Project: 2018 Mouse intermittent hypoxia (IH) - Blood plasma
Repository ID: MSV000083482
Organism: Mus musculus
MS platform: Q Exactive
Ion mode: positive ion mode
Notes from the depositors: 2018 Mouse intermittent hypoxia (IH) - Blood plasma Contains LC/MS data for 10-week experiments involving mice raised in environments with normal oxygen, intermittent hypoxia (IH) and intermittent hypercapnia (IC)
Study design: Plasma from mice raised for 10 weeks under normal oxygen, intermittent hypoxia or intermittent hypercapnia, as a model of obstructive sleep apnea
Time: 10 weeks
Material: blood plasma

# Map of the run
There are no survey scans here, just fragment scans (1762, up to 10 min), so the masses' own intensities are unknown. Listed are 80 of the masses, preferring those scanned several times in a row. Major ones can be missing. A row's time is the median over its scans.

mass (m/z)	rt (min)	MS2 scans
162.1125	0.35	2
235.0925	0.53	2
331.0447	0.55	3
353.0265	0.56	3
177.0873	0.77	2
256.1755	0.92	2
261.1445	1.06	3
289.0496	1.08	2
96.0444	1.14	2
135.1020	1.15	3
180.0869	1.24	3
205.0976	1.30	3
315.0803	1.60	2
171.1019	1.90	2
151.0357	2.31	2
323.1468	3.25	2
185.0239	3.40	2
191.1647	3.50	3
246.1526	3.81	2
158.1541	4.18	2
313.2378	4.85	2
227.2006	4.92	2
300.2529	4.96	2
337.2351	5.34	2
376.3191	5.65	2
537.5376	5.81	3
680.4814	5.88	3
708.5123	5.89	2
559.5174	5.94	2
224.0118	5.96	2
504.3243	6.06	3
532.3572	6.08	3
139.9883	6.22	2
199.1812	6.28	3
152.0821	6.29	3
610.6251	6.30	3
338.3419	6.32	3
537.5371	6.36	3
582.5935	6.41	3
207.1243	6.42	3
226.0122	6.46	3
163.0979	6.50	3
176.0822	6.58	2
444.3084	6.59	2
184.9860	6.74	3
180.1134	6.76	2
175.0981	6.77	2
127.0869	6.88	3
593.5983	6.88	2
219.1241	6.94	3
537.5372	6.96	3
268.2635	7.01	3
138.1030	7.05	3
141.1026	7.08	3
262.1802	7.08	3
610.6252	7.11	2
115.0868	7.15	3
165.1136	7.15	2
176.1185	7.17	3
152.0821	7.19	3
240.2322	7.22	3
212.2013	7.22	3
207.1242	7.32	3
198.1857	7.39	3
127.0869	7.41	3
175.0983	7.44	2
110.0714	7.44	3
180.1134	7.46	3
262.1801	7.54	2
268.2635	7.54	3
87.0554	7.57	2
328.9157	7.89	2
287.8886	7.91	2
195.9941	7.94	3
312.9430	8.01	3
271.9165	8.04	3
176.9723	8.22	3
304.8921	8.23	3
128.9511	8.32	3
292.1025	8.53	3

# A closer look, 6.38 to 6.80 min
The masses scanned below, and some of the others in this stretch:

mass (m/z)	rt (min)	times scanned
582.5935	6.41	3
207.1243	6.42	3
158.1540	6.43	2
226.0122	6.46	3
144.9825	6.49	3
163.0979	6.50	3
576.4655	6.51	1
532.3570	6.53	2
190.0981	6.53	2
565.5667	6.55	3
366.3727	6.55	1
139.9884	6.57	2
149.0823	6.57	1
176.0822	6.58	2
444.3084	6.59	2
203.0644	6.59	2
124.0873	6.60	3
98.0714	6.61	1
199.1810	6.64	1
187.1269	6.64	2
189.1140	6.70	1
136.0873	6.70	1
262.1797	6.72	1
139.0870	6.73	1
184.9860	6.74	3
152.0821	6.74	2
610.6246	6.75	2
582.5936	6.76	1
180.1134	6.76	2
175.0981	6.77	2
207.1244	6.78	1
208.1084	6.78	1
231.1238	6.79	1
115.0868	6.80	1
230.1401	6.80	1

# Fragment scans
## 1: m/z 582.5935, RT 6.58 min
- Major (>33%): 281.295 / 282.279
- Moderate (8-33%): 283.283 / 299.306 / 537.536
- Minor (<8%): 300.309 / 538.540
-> Likely N-[2-(hexadecanoylamino)ethyl]octadecanamide, CCCCCCCCCCCCCCCCCC(=O)NCCNC(=O)CCCCCCCCCCCCCCC or a close isomer (C36H72N2O2, [M+NH4]+). Confidence 0.72.

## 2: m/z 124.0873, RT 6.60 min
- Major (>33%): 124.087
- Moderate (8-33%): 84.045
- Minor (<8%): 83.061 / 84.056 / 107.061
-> Peaks explained: 107.061 C6H7N2+, 84.056 C3H6N3+, 83.061 C4H7N2+. Composition C6H10N3+; not identified further.

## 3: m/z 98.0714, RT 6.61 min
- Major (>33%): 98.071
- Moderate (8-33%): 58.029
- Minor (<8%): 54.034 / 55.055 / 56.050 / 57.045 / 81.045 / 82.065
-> Assigned product ions: 81.045 C4H5N2+, 57.045 C2H5N2+, 56.050 C3H6N+. Likely formula C4H7N3 ([M+H]+, ion C4H8N3+).

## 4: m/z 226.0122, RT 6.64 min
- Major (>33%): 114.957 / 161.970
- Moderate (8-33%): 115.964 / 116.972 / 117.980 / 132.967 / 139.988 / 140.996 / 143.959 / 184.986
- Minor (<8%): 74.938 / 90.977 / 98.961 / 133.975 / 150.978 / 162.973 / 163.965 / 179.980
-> Reads as inorganic or metal-containing ion. Confidence 0.80.

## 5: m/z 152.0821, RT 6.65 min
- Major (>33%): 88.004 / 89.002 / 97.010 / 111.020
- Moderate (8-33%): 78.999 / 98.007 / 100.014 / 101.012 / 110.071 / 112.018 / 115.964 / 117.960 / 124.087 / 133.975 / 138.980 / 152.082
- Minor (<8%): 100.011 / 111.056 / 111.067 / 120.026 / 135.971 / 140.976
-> Tentative composition C7H10N3O+. This scan alone may not settle the call. Much of the strong signal is not assigned to this ion.

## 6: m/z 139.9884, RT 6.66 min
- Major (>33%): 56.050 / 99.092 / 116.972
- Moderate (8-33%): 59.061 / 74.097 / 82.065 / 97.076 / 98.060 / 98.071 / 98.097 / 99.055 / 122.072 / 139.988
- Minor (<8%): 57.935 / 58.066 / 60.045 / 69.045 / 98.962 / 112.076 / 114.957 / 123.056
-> Not annotated.

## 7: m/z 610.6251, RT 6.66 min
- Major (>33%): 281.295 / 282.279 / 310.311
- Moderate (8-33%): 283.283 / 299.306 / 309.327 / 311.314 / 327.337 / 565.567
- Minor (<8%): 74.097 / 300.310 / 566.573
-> Tentative composition C38H80N3O2+. Another ion of the same compound would help confirm this. Confidence 0.60.

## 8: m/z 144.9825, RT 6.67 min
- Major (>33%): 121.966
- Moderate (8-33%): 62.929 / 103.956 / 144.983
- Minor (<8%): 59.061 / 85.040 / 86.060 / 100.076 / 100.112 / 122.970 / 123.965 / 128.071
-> Reads as inorganic or metal-containing ion. Confidence 0.80.

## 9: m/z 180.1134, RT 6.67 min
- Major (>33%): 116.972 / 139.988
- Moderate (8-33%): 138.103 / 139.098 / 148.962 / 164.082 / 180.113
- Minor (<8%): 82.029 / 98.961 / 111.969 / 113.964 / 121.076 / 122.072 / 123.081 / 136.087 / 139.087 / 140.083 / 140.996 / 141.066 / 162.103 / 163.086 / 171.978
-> Tentative composition C9H14N3O+. Another ion of the same compound would help confirm this. Much of the strong signal is not assigned to this ion.

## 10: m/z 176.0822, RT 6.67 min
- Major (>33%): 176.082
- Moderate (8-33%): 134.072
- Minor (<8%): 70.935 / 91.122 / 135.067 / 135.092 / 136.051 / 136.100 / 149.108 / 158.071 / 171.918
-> Assigned product ions: 158.071 C9H8N3+, 134.072 C7H8N3+. Likely formula C9H9N3O ([M+H]+, ion C9H10N3O+). Confidence 0.84.
Possible structures for C9H9N3O [M+H]+ (probability): 1-(3-methylimidazo[4,5-b]pyridin-7-yl)ethanone, CC(=O)c1ccnc2c1ncn2C 14% | O=C1CC2CC2c2nccnc2N1 4% | something else 82%

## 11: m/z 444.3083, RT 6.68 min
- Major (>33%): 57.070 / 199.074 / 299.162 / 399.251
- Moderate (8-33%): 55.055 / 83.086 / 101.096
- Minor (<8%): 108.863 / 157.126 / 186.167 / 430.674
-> Assigned ions: 399.251 C18H40O7P+, 299.162 C12H28O6P+, 199.074 C6H16O5P+, 101.096 C6H13O+, 83.086 C6H11+, 57.070 C4H9+. Likely formula C20H43O7P ([M+NH4]+, ion C20H47NO7P+). Confidence 0.87.

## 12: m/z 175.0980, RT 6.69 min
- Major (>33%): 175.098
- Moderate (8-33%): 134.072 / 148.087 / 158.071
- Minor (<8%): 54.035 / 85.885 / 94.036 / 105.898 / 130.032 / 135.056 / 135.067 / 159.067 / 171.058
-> Composition C9H11N4+; not identified further. This scan alone may not settle the call. Confidence 0.97.

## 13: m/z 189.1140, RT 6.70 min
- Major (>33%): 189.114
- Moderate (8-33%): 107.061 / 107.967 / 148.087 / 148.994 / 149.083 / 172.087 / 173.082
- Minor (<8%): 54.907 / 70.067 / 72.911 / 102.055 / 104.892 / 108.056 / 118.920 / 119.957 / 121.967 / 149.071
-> Tentative composition C10H13N4+. This scan alone may not settle the call. Confidence 0.81.

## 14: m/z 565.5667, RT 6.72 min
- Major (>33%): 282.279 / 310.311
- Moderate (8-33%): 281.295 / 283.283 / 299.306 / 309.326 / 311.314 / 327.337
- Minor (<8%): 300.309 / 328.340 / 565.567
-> Peaks explained: 310.311 C20H40NO+, 282.279 C18H36NO+, 281.295 C18H37N2+. Likely N-[2-(hexadecanoylamino)ethyl]octadecanamide, CCCCCCCCCCCCCCCCCC(=O)NCCNC(=O)CCCCCCCCCCCCCCC or a close isomer (C36H72N2O2, [M+H]+). Confidence 0.73.

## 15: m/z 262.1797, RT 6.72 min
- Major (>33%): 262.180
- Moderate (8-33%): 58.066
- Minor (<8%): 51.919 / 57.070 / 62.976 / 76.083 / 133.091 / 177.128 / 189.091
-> Fragment formulas: 189.091 C12H13O2+, 177.128 C12H17O+, 58.066 C3H8N+, 57.070 C4H9+. Tentative composition C16H24NO2+. Confidence 0.80.

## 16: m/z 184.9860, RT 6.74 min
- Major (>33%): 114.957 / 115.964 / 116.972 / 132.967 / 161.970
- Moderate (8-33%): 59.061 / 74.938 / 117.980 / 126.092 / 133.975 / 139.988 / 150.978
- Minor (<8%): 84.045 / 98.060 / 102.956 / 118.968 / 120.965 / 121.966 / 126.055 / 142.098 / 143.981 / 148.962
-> Reads as inorganic or metal-containing ion. Confidence 0.80.

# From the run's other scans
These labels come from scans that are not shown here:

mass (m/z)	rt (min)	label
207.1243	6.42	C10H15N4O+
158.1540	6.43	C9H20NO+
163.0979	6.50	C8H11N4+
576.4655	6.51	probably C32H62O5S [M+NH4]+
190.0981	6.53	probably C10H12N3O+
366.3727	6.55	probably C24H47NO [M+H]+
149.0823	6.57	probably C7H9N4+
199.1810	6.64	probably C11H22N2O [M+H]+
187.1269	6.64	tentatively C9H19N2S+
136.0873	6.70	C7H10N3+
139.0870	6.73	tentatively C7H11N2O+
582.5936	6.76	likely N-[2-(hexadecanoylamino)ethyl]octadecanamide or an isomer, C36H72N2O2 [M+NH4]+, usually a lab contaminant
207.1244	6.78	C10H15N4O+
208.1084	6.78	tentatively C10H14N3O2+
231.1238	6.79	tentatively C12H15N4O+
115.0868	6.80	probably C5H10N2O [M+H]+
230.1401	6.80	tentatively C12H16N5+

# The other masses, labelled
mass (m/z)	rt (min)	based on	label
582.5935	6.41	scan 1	likely N-[2-(hexadecanoylamino)ethyl]octadecanamide or an isomer, C36H72N2O2 [M+NH4]+, usually a lab contaminant
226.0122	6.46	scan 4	probably an inorganic or metal-containing ion
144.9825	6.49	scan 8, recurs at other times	probably an inorganic or metal-containing ion (perhaps background, or a peak's tail)
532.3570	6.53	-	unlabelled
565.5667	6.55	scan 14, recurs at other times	likely N-[2-(hexadecanoylamino)ethyl]octadecanamide or an isomer, C36H72N2O2 [M+H]+, usually a lab contaminant (perhaps background, or a peak's tail)
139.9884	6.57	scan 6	unlabelled
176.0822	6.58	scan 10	probably C9H9N3O [M+H]+
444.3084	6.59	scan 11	probably C20H43O7P [M+NH4]+
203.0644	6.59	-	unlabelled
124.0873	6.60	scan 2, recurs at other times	probably C6H10N3+ (perhaps background, or a peak's tail)
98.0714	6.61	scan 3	probably C4H7N3 [M+H]+
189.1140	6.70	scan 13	tentatively C10H13N4+
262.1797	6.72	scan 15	tentatively C16H24NO2+
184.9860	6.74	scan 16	probably an inorganic or metal-containing ion
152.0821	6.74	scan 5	tentatively C7H10N3O+ (the spectrum may be mixed)
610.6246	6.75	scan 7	tentatively C38H80N3O2+
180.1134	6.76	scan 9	tentatively C9H14N3O+ (the spectrum may be mixed)
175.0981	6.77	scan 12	probably C9H11N4+